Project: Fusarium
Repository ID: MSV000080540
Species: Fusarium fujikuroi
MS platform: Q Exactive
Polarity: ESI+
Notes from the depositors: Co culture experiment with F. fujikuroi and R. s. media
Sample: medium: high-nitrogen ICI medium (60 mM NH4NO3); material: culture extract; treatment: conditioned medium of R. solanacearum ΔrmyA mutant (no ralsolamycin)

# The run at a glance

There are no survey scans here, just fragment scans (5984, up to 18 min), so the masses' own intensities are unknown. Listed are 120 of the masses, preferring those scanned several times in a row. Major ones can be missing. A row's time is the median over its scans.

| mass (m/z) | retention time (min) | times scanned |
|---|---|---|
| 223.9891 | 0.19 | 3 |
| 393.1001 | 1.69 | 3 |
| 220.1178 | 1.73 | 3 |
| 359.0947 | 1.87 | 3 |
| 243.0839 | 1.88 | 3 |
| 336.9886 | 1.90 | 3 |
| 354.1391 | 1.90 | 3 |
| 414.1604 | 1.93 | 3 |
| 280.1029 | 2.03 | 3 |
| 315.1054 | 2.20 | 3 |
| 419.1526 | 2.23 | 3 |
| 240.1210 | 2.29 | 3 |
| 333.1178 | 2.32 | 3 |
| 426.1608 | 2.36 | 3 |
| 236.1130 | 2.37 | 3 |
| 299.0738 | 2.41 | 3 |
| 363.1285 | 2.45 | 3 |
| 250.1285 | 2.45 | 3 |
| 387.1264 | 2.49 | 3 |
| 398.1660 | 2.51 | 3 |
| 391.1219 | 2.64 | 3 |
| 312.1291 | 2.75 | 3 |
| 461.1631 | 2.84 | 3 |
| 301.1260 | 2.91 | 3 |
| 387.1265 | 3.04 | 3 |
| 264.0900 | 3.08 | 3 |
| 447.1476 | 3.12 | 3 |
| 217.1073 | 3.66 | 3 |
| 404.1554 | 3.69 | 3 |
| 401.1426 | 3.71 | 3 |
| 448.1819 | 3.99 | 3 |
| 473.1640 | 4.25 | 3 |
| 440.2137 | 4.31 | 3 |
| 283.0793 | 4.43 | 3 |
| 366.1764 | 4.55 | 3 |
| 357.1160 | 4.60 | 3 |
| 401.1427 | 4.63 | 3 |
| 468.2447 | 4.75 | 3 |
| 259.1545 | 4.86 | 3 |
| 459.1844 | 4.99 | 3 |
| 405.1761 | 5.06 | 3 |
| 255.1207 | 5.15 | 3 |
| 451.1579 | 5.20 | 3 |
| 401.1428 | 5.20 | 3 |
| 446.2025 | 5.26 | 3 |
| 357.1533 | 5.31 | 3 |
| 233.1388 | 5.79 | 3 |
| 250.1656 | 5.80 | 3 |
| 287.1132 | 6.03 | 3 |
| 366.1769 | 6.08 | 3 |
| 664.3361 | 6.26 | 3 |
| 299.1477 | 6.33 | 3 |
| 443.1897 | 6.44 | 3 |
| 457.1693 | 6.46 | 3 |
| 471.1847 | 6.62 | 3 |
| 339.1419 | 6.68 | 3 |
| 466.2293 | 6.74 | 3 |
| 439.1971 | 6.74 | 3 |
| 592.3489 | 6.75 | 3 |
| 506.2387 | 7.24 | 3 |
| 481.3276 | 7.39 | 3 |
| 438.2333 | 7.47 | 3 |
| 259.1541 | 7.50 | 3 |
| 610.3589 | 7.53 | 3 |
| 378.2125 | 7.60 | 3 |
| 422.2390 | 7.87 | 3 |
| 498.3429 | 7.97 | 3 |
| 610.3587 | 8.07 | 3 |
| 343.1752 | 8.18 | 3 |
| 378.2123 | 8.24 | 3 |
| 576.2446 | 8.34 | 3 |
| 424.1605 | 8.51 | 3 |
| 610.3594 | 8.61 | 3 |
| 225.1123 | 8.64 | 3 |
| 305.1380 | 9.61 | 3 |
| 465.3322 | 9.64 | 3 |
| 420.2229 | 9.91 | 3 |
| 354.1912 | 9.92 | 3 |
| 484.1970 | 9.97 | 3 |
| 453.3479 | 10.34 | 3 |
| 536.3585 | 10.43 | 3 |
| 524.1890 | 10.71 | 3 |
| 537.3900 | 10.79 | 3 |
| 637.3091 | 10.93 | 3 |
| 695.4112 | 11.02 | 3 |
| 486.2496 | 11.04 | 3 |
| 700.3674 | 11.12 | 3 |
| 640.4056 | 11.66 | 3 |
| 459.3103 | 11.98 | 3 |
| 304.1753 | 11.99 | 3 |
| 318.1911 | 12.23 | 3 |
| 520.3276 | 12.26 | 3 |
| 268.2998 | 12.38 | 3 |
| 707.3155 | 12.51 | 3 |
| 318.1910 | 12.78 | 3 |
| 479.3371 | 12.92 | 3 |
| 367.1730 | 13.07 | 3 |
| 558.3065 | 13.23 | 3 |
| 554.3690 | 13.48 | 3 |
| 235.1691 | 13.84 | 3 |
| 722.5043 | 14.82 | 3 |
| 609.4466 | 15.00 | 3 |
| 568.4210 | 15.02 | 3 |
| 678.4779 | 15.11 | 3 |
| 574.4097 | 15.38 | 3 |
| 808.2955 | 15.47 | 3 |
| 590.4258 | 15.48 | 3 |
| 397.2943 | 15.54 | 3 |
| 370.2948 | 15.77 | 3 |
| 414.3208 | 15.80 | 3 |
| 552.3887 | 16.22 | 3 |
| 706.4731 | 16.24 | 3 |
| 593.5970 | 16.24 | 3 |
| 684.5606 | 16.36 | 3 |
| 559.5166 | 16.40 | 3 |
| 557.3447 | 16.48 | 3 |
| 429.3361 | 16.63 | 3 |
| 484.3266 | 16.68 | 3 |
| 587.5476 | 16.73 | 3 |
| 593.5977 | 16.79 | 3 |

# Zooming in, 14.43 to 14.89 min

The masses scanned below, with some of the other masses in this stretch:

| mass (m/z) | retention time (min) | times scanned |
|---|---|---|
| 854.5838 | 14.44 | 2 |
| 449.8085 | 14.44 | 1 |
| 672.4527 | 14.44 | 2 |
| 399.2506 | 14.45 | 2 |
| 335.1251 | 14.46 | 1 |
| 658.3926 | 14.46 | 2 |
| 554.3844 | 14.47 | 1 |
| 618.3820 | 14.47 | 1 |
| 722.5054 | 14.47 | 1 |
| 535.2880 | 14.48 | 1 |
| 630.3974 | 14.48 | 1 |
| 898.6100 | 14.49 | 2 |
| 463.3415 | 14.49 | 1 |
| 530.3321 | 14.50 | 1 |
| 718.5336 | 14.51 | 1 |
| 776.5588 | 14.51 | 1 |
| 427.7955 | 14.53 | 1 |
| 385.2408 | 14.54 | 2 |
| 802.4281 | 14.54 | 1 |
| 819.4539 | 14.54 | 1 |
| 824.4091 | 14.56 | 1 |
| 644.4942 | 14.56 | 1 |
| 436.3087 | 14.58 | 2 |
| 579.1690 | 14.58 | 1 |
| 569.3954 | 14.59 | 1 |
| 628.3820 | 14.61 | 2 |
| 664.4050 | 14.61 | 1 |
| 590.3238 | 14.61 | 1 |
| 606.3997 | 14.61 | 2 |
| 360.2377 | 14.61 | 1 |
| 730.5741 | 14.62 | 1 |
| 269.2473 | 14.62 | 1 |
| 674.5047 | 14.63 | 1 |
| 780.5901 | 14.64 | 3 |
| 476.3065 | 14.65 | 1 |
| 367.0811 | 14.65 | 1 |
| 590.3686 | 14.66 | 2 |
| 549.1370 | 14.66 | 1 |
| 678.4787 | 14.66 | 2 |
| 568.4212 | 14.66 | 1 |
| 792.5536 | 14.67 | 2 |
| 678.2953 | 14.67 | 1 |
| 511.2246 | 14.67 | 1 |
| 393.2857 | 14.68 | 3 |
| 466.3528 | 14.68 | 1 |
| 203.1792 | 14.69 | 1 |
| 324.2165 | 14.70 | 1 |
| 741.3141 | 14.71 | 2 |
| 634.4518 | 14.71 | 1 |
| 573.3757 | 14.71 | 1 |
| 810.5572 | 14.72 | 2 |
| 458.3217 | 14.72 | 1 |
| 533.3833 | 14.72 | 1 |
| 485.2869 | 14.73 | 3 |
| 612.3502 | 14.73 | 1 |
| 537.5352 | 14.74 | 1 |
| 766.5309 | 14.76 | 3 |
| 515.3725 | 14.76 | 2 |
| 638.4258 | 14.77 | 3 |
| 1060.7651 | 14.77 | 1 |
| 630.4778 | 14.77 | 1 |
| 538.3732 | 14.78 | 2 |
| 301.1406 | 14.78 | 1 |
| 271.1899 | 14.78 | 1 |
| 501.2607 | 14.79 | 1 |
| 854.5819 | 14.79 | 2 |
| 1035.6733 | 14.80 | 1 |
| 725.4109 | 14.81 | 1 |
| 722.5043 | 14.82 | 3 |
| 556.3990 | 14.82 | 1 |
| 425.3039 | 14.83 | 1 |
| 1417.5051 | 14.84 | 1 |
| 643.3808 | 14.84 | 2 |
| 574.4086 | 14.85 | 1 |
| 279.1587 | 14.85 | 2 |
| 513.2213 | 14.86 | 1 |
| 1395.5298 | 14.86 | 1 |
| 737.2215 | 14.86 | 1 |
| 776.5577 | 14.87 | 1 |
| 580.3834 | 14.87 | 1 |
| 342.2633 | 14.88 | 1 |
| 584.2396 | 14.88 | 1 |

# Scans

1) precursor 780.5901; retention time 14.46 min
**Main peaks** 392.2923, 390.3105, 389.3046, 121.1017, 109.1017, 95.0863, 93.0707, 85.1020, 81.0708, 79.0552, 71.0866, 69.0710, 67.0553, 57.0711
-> Ion formula C45H83NO7P+; adduct and structure open. Estimated probability 0.96. Likely class: Glycerophospholipids.
Annotated peaks: m/z 57.0711 C4H9+ | m/z 67.0553 C5H7+ | m/z 69.0710 C5H9+ | m/z 71.0866 C5H11+ | m/z 79.0552 C6H7+ | m/z 81.0708 C6H9+ | m/z 85.1020 C6H13+ | m/z 93.0707 C7H9+ | m/z 95.0863 C7H11+ | m/z 109.1017 C8H13+ | m/z 121.1017 C9H13+ | m/z 389.3046 C25H41O3+ | m/z 392.2923 C20H43NO4P+

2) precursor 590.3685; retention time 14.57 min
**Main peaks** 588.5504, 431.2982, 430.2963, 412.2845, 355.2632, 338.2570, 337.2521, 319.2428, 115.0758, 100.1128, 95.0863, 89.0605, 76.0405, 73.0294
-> Small ions: 100.1128 C6H14N+, 95.0863 C7H11+, 89.0605 C4H9O2+, 76.0405 C2H6NO2+, 73.0294 C3H5O2+. Possible markers: 89.0605 (polyethylene glycol unit). Candidate ion formulas, none certain: C33H52NO8+, score 0.48. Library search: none.

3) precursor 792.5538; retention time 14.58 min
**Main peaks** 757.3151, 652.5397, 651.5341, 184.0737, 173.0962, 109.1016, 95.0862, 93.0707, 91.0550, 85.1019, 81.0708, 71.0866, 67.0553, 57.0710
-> Ion formula C45H79NO8P+; adduct and structure open. Estimated probability 0.99. Likely class: Glycerophospholipids.
Annotated peaks: m/z 57.0710 C4H9+ | m/z 67.0553 C5H7+ | m/z 71.0866 C5H11+ | m/z 81.0708 C6H9+ | m/z 85.1019 C6H13+ | m/z 91.0550 C7H7+ | m/z 93.0707 C7H9+ | m/z 95.0862 C7H11+ | m/z 109.1016 C8H13+ | m/z 173.0962 C12H13O+ | m/z 184.0737 C5H15NO4P+

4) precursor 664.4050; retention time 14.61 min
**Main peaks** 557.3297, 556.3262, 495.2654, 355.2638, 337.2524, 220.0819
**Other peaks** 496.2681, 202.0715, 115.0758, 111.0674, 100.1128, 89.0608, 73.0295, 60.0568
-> Small ions: 100.1128 C6H14N+, 89.0608 C4H9O2+, 73.0295 C3H5O2+. No confident formula. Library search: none.

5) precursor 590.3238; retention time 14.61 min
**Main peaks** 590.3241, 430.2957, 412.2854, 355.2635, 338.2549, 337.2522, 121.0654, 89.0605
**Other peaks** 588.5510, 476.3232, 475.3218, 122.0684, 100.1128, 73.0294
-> C34H49KNO5+; most likely C34H49NO5 as [M+K]+. No structure assigned. Estimated probability 0.89. Likely class: Steroids and steroid derivatives. Another ion of the same compound would help confirm this.
Annotated peaks: m/z 73.0294 C3H5O2+ | m/z 100.1128 C6H14N+ | m/z 121.0654 C8H9O+ | m/z 475.3218 C32H43O3+ | m/z 590.3241 C34H49KNO5+ precursor

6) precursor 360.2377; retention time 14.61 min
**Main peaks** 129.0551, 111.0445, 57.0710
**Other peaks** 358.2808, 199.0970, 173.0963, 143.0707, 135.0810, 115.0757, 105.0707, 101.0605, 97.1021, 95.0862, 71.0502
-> C18H34NO6+; most likely C18H30O6 as [M+NH4]+. No structure assigned. Estimated probability 0.83.
Annotated peaks: m/z 57.0710 C4H9+ | m/z 71.0502 C4H7O+ | m/z 95.0862 C7H11+ | m/z 97.1021 C7H13+ | m/z 101.0605 C5H9O2+ | m/z 105.0707 C8H9+ | m/z 111.0445 C6H7O2+ | m/z 115.0757 C6H11O2+ | m/z 129.0551 C6H9O3+ | m/z 135.0810 C9H11O+ | m/z 173.0963 C12H13O+ | m/z 199.0970 C10H15O4+

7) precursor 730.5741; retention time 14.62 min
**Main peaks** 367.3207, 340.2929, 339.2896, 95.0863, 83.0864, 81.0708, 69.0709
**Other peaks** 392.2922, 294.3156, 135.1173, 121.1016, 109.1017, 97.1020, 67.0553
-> Ion formula C41H81NO7P+; adduct and structure open. Estimated probability 1.00. Likely class: Glycerophospholipids.
Annotated peaks: m/z 67.0553 C5H7+ | m/z 69.0709 C5H9+ | m/z 81.0708 C6H9+ | m/z 83.0864 C6H11+ | m/z 95.0863 C7H11+ | m/z 97.1020 C7H13+ | m/z 109.1017 C8H13+ | m/z 121.1016 C9H13+ | m/z 135.1173 C10H15+ | m/z 294.3156 C20H40N+ | m/z 339.2896 C21H39O3+ | m/z 367.3207 C23H43O3+ | m/z 392.2922 C20H43NO4P+

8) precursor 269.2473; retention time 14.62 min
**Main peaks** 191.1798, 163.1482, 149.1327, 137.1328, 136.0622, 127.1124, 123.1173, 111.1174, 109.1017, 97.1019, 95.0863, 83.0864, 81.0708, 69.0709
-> C17H33O2+; most likely C17H32O2 as [M+H]+. No structure assigned. Estimated probability 0.85.
Annotated peaks: m/z 69.0709 C5H9+ | m/z 81.0708 C6H9+ | m/z 83.0864 C6H11+ | m/z 95.0863 C7H11+ | m/z 97.1019 C7H13+ | m/z 109.1017 C8H13+ | m/z 111.1174 C8H15+ | m/z 123.1173 C9H15+ | m/z 127.1124 C8H15O+ | m/z 137.1328 C10H17+ | m/z 191.1798 C14H23+
Possible structures for C17H32O2 [M+H]+ (probability): 0.16 CC(O)CC1C(C)(O)CCC2C(C)(C)CCCC21C | 0.84 not listed

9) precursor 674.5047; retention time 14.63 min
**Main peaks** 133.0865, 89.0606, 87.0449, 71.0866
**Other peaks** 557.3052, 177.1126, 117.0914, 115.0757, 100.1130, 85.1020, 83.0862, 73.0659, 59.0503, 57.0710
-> Tentatively CCCCCCCCCCCOCCOCCOCCOCCOCCOCCOCCOCCOCCOCCOCCO or a related isomer (C33H68O12, [M+NH4]+). Estimated probability 0.64. Likely class: Organooxygen compounds.
Annotated peaks: m/z 57.0710 C4H9+ | m/z 59.0503 C3H7O+ | m/z 71.0866 C5H11+ | m/z 73.0659 C4H9O+ | m/z 83.0862 C6H11+ | m/z 85.1020 C6H13+ | m/z 87.0449 C4H7O2+ | m/z 89.0606 C4H9O2+ | m/z 115.0757 C6H11O2+ | m/z 117.0914 C6H13O2+ | m/z 133.0865 C6H13O3+ | m/z 177.1126 C8H17O4+

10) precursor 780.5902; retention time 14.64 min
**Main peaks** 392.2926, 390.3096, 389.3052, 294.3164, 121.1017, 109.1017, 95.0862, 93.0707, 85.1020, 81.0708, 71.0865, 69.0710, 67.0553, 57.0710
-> Ion formula C45H83NO7P+; adduct and structure open. Estimated probability 0.96. Likely class: Glycerophospholipids.
Annotated peaks: m/z 57.0710 C4H9+ | m/z 67.0553 C5H7+ | m/z 69.0710 C5H9+ | m/z 71.0865 C5H11+ | m/z 81.0708 C6H9+ | m/z 85.1020 C6H13+ | m/z 93.0707 C7H9+ | m/z 95.0862 C7H11+ | m/z 109.1017 C8H13+ | m/z 121.1017 C9H13+ | m/z 294.3164 C20H40N+ | m/z 389.3052 C25H41O3+ | m/z 392.2926 C20H43NO4P+

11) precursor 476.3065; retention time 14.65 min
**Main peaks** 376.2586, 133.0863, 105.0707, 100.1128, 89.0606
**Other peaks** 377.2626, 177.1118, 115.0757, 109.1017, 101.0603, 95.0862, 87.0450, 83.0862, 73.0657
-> Ion formula C20H46NO11+; adduct and structure open. Estimated probability 0.91. Likely class: Organooxygen compounds.
Annotated peaks: m/z 73.0657 C4H9O+ | m/z 83.0862 C6H11+ | m/z 87.0450 C4H7O2+ | m/z 89.0606 C4H9O2+ | m/z 95.0862 C7H11+ | m/z 101.0603 C5H9O2+ | m/z 105.0707 C8H9+ | m/z 109.1017 C8H13+ | m/z 115.0757 C6H11O2+ | m/z 133.0863 C6H13O3+ | m/z 177.1118 C8H17O4+

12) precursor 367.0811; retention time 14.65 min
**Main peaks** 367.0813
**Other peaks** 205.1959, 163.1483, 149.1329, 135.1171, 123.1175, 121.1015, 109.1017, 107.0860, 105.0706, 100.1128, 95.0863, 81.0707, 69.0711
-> Small ions: 163.1483 C12H19+, 149.1329 C11H17+, 135.1171 C10H15+, 123.1175 C9H15+, 121.1015 C9H13+, 109.1017 C8H13+, 107.0860 C8H11+, 105.0706 C8H9+, 100.1128 C6H14N+, 95.0863 C7H11+, 81.0707 C6H9+, 69.0711 C5H9+. Candidate ion formulas, none certain: C12H19N2O9S+, score 0.11. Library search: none.

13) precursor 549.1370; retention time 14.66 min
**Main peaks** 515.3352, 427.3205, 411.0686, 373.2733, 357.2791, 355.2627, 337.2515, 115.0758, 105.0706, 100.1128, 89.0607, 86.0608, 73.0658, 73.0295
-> Small ions: 105.0706 C8H9+, 100.1128 C6H14N+, 89.0607 C4H9O2+, 86.0608 C4H8NO+, 73.0658 C4H9O+, 73.0295 C3H5O2+. Possible markers: 89.0607 (polyethylene glycol unit). No confident formula. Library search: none.

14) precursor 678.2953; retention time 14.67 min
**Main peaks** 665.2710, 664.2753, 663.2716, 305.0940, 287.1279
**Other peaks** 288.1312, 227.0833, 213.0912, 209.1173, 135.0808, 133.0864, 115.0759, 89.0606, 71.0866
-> Small ions: 89.0606 C4H9O2+, 71.0866 C5H11+. Possible markers: 89.0606 (polyethylene glycol unit). No confident formula. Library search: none.

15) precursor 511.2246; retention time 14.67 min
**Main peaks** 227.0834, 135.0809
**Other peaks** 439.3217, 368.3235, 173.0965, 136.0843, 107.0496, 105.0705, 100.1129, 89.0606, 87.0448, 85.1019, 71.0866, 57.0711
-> C30H36ClO5+; most likely C30H35ClO5 as [M+H]+. No structure assigned. Estimated probability 0.75. Likely class: Benzene and substituted derivatives.
Annotated peaks: m/z 57.0711 C4H9+ | m/z 71.0866 C5H11+ | m/z 85.1019 C6H13+ | m/z 87.0448 C4H7O2+ | m/z 105.0705 C8H9+ | m/z 107.0496 C7H7O+ | m/z 135.0809 C9H11O+ | m/z 173.0965 C12H13O+ | m/z 227.0834 C12H16ClO2+

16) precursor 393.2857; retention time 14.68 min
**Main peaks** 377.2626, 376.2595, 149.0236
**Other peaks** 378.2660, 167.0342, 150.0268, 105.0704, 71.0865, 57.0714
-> Ion formula probably C21H37N4O3+. Estimated probability 0.64.
Annotated peaks: m/z 71.0865 C5H11+ | m/z 149.0236 C8H5O3+ | m/z 376.2595 C21H34N3O3+
Possible structures for C21H33N3O3 [M+NH4]+ (probability): 0.25 CC(C)(C)C(=O)Nc1cc(NC(=O)C(C)(C)C)cc(NC(=O)C(C)(C)C)c1 | 0.75 not listed

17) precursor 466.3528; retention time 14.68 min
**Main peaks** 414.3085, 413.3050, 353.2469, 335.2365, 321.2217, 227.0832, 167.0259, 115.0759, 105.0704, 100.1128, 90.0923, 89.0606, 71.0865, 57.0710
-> Ion formula probably C27H48NO5+. Estimated probability 0.86. Likely class: Steroids and steroid derivatives.
Annotated peaks: m/z 57.0710 C4H9+ | m/z 71.0865 C5H11+ | m/z 105.0704 C8H9+ | m/z 115.0759 C6H11O2+ | m/z 335.2365 C24H31O+ | m/z 353.2469 C24H33O2+ | m/z 413.3050 C27H41O3+

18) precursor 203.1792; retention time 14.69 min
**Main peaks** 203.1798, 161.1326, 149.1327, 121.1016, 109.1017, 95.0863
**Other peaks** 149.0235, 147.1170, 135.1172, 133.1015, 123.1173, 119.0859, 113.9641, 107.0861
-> Ion formula C15H23+; adduct and structure open. Estimated probability 1.00.
Annotated peaks: m/z 95.0863 C7H11+ | m/z 107.0861 C8H11+ | m/z 109.1017 C8H13+ | m/z 119.0859 C9H11+ | m/z 121.1016 C9H13+ | m/z 123.1173 C9H15+ | m/z 133.1015 C10H13+ | m/z 135.1172 C10H15+ | m/z 147.1170 C11H15+ | m/z 149.1327 C11H17+ | m/z 161.1326 C12H17+ | m/z 203.1798 C15H23+ precursor

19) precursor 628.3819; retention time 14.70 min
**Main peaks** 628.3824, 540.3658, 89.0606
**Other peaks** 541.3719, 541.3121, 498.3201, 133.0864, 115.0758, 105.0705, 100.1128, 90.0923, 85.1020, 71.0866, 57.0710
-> Ion formula probably C34H55NNaO8+. Another ion of the same compound would help confirm this. Estimated probability 0.53.
Annotated peaks: m/z 57.0710 C4H9+ | m/z 71.0866 C5H11+ | m/z 85.1020 C6H13+ | m/z 90.0923 C4H12NO+ | m/z 100.1128 C6H14N+ | m/z 105.0705 C8H9+ | m/z 115.0758 C6H11O2+ | m/z 498.3201 C28H45NNaO5+ | m/z 628.3824 C34H55NNaO8+ precursor

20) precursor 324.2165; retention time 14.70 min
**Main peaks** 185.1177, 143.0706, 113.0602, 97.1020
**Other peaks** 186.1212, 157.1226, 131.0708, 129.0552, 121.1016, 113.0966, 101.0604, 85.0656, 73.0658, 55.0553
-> C18H30NO4+; most likely C18H26O4 as [M+NH4]+. No structure assigned. Estimated probability 0.86.
Annotated peaks: m/z 55.0553 C4H7+ | m/z 73.0658 C4H9O+ | m/z 85.0656 C5H9O+ | m/z 97.1020 C7H13+ | m/z 101.0604 C5H9O2+ | m/z 113.0602 C6H9O2+ | m/z 113.0966 C7H13O+ | m/z 121.1016 C9H13+ | m/z 129.0552 C6H9O3+ | m/z 131.0708 C6H11O3+ | m/z 157.1226 C9H17O2+ | m/z 185.1177 C10H17O3+

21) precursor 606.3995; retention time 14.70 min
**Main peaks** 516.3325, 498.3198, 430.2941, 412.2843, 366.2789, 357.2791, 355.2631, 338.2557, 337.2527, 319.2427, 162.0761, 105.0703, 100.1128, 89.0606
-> Ion formula probably C34H56NO8+. Estimated probability 0.89.
Annotated peaks: m/z 100.1128 C6H14N+ | m/z 105.0703 C8H9+ | m/z 162.0761 C6H12NO4+ | m/z 319.2427 C24H31+ | m/z 337.2527 C24H33O+ | m/z 355.2631 C24H35O2+ | m/z 357.2791 C24H37O2+ | m/z 366.2789 C25H36NO+ | m/z 412.2843 C26H38NO3+ | m/z 498.3198 C27H46O8+• | m/z 516.3325 C30H46NO6+

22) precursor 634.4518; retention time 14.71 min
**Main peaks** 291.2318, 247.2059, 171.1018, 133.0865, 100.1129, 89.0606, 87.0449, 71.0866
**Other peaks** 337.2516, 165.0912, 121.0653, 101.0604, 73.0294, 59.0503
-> Ion formula C33H64NO10+; adduct and structure open. Estimated probability 1.00.
Annotated peaks: m/z 59.0503 C3H7O+ | m/z 71.0866 C5H11+ | m/z 73.0294 C3H5O2+ | m/z 87.0449 C4H7O2+ | m/z 89.0606 C4H9O2+ | m/z 101.0604 C5H9O2+ | m/z 121.0653 C8H9O+ | m/z 133.0865 C6H13O3+ | m/z 165.0912 C10H13O2+ | m/z 171.1018 C9H15O3+ | m/z 247.2059 C17H27O+ | m/z 291.2318 C19H31O2+

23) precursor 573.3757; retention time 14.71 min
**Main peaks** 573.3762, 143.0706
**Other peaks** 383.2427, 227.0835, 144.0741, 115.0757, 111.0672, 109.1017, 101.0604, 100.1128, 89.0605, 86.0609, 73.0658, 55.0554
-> C32H54NaO7+; most likely C32H54O7 as [M+Na]+. No structure assigned. Another ion of the same compound would help confirm this. Estimated probability 0.78.
Annotated peaks: m/z 73.0658 C4H9O+ | m/z 101.0604 C5H9O2+ | m/z 109.1017 C8H13+ | m/z 115.0757 C6H11O2+ | m/z 573.3762 C32H54NaO7+ precursor

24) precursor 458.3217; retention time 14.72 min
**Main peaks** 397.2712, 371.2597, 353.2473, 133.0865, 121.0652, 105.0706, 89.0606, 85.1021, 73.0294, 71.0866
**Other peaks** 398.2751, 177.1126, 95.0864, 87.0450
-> Small ions: 105.0706 C8H9+, 95.0864 C7H11+, 89.0606 C4H9O2+, 87.0450 C4H7O2+, 85.1021 C6H13+, 73.0294 C3H5O2+, 71.0866 C5H11+. Possible markers: 89.0606 (polyethylene glycol unit). Candidate ion formulas, none certain: C23H44N3O6+, score 0.16. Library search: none.

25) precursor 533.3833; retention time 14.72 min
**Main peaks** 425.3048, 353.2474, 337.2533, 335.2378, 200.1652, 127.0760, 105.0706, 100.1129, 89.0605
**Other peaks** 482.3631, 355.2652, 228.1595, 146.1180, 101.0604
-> Ion formula C32H53O6+; adduct and structure open. Some main peaks are unassigned, so the spectrum may be mixed.

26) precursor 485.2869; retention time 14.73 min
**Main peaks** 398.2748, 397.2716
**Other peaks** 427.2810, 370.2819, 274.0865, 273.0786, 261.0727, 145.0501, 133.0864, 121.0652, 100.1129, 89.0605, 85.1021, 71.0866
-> Ion formula probably C27H42NaO6+. Another ion of the same compound would help confirm this. Estimated probability 0.76.
Annotated peaks: m/z 71.0866 C5H11+ | m/z 85.1021 C6H13+ | m/z 145.0501 C6H9O4+ | m/z 397.2716 C24H38NaO3+ | m/z 427.2810 C25H40NaO4+

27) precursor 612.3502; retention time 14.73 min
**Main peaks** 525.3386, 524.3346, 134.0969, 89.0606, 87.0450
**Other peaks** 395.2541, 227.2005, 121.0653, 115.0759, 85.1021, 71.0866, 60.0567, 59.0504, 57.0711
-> Small ions: 134.0969 C9H12N+, 89.0606 C4H9O2+, 87.0450 C4H7O2+, 85.1021 C6H13+, 71.0866 C5H11+, 59.0504 C3H7O+, 57.0711 C4H9+. Possible markers: 89.0606 (polyethylene glycol unit). Candidate ion formulas, none certain: C33H51NNaO8+, score 0.10. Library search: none.

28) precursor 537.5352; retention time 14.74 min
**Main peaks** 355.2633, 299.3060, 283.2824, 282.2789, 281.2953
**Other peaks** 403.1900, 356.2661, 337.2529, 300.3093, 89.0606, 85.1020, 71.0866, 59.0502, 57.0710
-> C34H69N2O2+; most likely C34H68N2O2 as [M+H]+. No structure assigned. Estimated probability 0.78.
Annotated peaks: m/z 57.0710 C4H9+ | m/z 59.0502 C3H7O+ | m/z 71.0866 C5H11+ | m/z 85.1020 C6H13+ | m/z 281.2953 C18H37N2+ | m/z 282.2789 C18H36NO+ | m/z 299.3060 C18H39N2O+
Possible structures for C34H68N2O2 [M+H]+ (probability): 0.32 N-[2-(hexadecanoylamino)ethyl]hexadecanamide, CCCCCCCCCCCCCCCC(=O)NCCNC(=O)CCCCCCCCCCCCCCC | 0.08 2-hexyl-N-[2-(2-hexyldecanoylamino)ethyl]decanamide, CCCCCCCCC(CCCCCC)C(=O)NCCNC(=O)C(CCCCCC)CCCCCCCC | 0.60 not listed

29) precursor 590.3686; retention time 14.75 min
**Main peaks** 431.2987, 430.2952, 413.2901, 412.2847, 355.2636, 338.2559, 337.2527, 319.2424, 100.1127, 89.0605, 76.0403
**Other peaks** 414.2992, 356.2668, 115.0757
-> Ion formula probably C33H52NO8+. Another ion of the same compound would help confirm this. Estimated probability 0.83.
Annotated peaks: m/z 76.0403 C2H6NO2+ | m/z 100.1127 C6H14N+ | m/z 115.0757 C6H11O2+ | m/z 319.2424 C24H31+ | m/z 337.2527 C24H33O+ | m/z 355.2636 C24H35O2+ | m/z 412.2847 C26H38NO3+ | m/z 430.2952 C26H40NO4+

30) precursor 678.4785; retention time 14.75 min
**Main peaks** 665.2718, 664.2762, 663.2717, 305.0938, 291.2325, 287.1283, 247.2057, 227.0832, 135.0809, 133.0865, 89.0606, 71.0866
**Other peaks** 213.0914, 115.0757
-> Ion formula C35H68NO11+; adduct and structure open. Estimated probability 1.00.
Annotated peaks: m/z 71.0866 C5H11+ | m/z 89.0606 C4H9O2+ | m/z 115.0757 C6H11O2+ | m/z 133.0865 C6H13O3+ | m/z 135.0809 C9H11O+ | m/z 213.0914 C14H13O2+ | m/z 247.2057 C17H27O+ | m/z 287.1283 C17H19O4+ | m/z 291.2325 C19H31O2+

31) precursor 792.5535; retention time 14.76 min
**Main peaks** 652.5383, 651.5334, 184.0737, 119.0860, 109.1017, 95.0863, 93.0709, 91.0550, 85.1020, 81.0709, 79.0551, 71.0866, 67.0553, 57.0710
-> Ion formula probably C45H79NO8P+. Estimated probability 0.85. Likely class: Glycerophospholipids.
Annotated peaks: m/z 57.0710 C4H9+ | m/z 67.0553 C5H7+ | m/z 71.0866 C5H11+ | m/z 79.0551 C6H7+ | m/z 81.0709 C6H9+ | m/z 85.1020 C6H13+ | m/z 91.0550 C7H7+ | m/z 93.0709 C7H9+ | m/z 95.0863 C7H11+ | m/z 109.1017 C8H13+ | m/z 119.0860 C9H11+ | m/z 184.0737 C5H15NO4P+

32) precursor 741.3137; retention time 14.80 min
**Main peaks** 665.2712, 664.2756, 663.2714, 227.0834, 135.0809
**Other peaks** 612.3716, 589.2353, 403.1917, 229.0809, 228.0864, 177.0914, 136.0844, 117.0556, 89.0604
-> Precursor loses C6H6 to 663.2714. Small ions: 117.0556 C5H9O3+, 89.0604 C4H9O2+. No confident formula. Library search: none.

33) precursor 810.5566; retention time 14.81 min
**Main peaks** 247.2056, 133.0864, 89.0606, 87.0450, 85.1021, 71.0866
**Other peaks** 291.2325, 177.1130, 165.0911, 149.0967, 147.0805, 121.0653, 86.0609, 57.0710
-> Tentatively CCCCCCCCCc1ccc(OCCOCCOCCOCCOCCOCCOCCOCCOCCOCCOCCOCCOCCO)cc1 or a related isomer (C41H76O14, [M+NH4]+). Estimated probability 0.52.
Annotated peaks: m/z 57.0710 C4H9+ | m/z 71.0866 C5H11+ | m/z 85.1021 C6H13+ | m/z 87.0450 C4H7O2+ | m/z 89.0606 C4H9O2+ | m/z 121.0653 C8H9O+ | m/z 133.0864 C6H13O3+ | m/z 147.0805 C10H11O+ | m/z 149.0967 C10H13O+ | m/z 165.0911 C10H13O2+ | m/z 177.1130 C8H17O4+ | m/z 247.2056 C17H27O+ | m/z 291.2325 C19H31O2+
Possible structures for C41H76O14 [M+NH4]+ (probability): 0.23 CCCCCCCCCc1ccc(OCCOCCOCCOCCOCCOCCOCCOCCOCCOCCOCCOCCOCCO)cc1 | 0.05 CCCCCCC(C)(C)c1ccc(OCCOCCOCCOCCOCCOCCOCCOCCOCCOCCOCCOCCOCCO)cc1 | 0.05 CCC(C)CCC(CC)c1ccc(OCCOCCOCCOCCOCCOCCOCCOCCOCCOCCOCCOCCOCCO)cc1 | 0.03 CCCCCC(C)(CC)c1ccc(OCCOCCOCCOCCOCCOCCOCCOCCOCCOCCOCCOCCOCCO)cc1 | 0.64 not listed

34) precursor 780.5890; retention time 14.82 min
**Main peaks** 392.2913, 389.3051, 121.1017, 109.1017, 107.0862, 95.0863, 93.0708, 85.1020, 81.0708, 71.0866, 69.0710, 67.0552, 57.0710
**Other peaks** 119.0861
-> Ion formula C45H83NO7P+; adduct and structure open. Estimated probability 0.96. Likely class: Glycerophospholipids.
Annotated peaks: m/z 57.0710 C4H9+ | m/z 67.0552 C5H7+ | m/z 69.0710 C5H9+ | m/z 71.0866 C5H11+ | m/z 81.0708 C6H9+ | m/z 85.1020 C6H13+ | m/z 93.0708 C7H9+ | m/z 95.0863 C7H11+ | m/z 107.0862 C8H11+ | m/z 109.1017 C8H13+ | m/z 119.0861 C9H11+ | m/z 121.1017 C9H13+ | m/z 389.3051 C25H41O3+ | m/z 392.2913 C24H40O4+•

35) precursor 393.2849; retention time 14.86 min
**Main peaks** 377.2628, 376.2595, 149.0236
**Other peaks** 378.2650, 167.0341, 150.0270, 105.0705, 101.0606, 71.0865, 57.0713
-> Ion formula probably C21H37N4O3+. Estimated probability 0.64.
Annotated peaks: m/z 71.0865 C5H11+ | m/z 149.0236 C8H5O3+ | m/z 376.2595 C21H34N3O3+
Possible structures for C21H33N3O3 [M+NH4]+ (probability): 0.25 CC(C)(C)C(=O)Nc1cc(NC(=O)C(C)(C)C)cc(NC(=O)C(C)(C)C)c1 | 0.75 not listed

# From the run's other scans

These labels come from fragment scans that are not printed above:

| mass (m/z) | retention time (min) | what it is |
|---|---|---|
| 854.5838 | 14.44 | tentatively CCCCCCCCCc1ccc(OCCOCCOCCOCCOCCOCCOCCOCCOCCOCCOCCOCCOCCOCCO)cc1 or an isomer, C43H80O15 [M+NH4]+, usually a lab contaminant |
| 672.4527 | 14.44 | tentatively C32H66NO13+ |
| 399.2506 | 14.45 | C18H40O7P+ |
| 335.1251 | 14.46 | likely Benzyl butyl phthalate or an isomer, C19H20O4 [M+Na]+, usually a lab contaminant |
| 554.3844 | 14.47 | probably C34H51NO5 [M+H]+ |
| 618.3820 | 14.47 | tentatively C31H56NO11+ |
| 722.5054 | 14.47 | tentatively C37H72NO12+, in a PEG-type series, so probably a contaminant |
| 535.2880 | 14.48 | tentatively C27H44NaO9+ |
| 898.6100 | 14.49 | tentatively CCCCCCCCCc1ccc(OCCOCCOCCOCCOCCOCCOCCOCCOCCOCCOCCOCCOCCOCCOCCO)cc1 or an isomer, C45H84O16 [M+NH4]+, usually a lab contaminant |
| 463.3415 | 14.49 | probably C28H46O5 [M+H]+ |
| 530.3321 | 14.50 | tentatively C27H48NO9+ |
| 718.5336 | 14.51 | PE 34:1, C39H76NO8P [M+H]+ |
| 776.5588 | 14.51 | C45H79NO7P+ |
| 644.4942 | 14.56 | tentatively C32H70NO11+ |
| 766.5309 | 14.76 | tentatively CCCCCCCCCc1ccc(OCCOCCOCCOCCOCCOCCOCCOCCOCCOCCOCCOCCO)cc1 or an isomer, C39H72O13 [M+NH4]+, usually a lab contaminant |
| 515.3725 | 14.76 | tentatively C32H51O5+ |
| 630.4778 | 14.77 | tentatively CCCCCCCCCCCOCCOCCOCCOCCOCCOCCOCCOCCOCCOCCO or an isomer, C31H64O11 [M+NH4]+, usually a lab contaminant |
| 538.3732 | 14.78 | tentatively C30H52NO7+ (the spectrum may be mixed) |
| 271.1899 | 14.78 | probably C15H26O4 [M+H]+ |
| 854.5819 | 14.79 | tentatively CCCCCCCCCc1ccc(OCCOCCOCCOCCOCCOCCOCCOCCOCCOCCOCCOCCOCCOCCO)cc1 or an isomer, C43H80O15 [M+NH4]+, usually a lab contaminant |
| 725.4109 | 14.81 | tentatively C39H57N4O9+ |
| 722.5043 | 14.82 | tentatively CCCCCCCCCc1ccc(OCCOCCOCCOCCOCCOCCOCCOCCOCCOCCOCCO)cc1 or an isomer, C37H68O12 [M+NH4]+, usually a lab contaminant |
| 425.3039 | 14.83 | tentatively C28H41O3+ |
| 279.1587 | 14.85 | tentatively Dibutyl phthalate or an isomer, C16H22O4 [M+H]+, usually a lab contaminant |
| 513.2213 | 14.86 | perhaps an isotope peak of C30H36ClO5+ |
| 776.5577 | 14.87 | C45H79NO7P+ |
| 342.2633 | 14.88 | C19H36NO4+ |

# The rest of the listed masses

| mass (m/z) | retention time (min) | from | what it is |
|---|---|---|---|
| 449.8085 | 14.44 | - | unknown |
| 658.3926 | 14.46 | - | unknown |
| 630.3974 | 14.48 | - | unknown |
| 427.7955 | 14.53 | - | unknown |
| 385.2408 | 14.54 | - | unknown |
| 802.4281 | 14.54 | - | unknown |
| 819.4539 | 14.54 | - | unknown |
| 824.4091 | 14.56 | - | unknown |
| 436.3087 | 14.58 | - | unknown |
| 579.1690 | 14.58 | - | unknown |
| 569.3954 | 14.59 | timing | probably [M+NH4]+ of the molecule that gives 590.3238 (C34H49NO5) |
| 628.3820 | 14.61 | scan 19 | tentatively C34H55NNaO8+ |
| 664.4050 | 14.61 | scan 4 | unknown |
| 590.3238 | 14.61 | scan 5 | probably C34H49NO5 [M+K]+ |
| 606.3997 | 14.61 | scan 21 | tentatively C34H56NO8+ |
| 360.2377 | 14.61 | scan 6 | probably C18H30O6 [M+NH4]+ |
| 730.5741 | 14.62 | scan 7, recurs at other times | C41H81NO7P+ (perhaps background, or a peak's tail) |
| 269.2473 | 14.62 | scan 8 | probably C17H32O2 [M+H]+ |
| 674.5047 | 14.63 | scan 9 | tentatively CCCCCCCCCCCOCCOCCOCCOCCOCCOCCOCCOCCOCCOCCOCCO or an isomer, C33H68O12 [M+NH4]+, usually a lab contaminant |
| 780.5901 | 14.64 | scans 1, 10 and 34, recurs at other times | C45H83NO7P+ (perhaps background, or a peak's tail) |
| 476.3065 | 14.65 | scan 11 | C20H46NO11+ |
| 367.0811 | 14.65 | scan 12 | unknown |
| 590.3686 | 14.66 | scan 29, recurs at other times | tentatively C33H52NO8+ (perhaps background, or a peak's tail) |
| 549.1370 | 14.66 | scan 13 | unknown |
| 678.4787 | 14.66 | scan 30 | C35H68NO11+, in a PEG-type series, so probably a contaminant |
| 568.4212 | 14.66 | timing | probably [M+NH4]+ of the molecule that gives 573.3757 (C32H54O7) |
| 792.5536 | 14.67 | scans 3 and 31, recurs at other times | C45H79NO8P+ (perhaps background, or a peak's tail) |
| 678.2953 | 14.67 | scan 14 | unknown |
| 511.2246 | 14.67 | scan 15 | probably C30H35ClO5 [M+H]+ |
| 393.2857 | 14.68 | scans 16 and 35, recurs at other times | tentatively C21H37N4O3+ (perhaps background, or a peak's tail) |
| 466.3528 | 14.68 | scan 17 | tentatively C27H48NO5+ |
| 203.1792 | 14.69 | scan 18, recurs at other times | C15H23+ (perhaps background, or a peak's tail) |
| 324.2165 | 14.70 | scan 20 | probably C18H26O4 [M+NH4]+ |
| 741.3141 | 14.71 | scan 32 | unknown |
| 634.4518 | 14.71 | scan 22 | C33H64NO10+, in a PEG-type series, so probably a contaminant |
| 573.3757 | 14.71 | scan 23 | probably C32H54O7 [M+Na]+ |
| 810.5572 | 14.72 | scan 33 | tentatively CCCCCCCCCc1ccc(OCCOCCOCCOCCOCCOCCOCCOCCOCCOCCOCCOCCOCCO)cc1 or an isomer, C41H76O14 [M+NH4]+, usually a lab contaminant |
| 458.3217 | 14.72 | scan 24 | unknown |
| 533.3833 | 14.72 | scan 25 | probably C32H53O6+ (the spectrum may be mixed) |
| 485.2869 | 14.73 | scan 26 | tentatively C27H42NaO6+ |
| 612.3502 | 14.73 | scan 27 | unknown |
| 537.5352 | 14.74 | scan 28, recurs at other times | probably C34H68N2O2 [M+H]+ (perhaps background, or a peak's tail) |
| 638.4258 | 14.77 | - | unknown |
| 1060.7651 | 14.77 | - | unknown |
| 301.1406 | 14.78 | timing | probably [M+Na]+ of the molecule that gives 279.1587 (tentatively Dibutyl phthalate or an isomer), usually a lab contaminant |
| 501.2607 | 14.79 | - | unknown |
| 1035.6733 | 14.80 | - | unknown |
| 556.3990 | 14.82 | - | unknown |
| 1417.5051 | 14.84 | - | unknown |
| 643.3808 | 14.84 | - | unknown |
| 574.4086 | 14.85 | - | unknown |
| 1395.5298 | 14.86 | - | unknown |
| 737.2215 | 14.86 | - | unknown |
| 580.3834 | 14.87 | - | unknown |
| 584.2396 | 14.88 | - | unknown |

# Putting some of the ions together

- At 14.61 min, 2 masses probably come from one molecule, C34H49NO5: 590.3238 [M+K]+ and 569.3954 [M+NH4]+.
- At 14.71 min, 2 masses probably come from one molecule, C32H54O7: 573.3757 [M+Na]+ and 568.4212 [M+NH4]+.
- At 14.85 min, 2 masses probably come from one molecule, tentatively Dibutyl phthalate or an isomer (C16H22O4), usually a lab contaminant: 279.1587 [M+H]+ and 301.1406 [M+Na]+.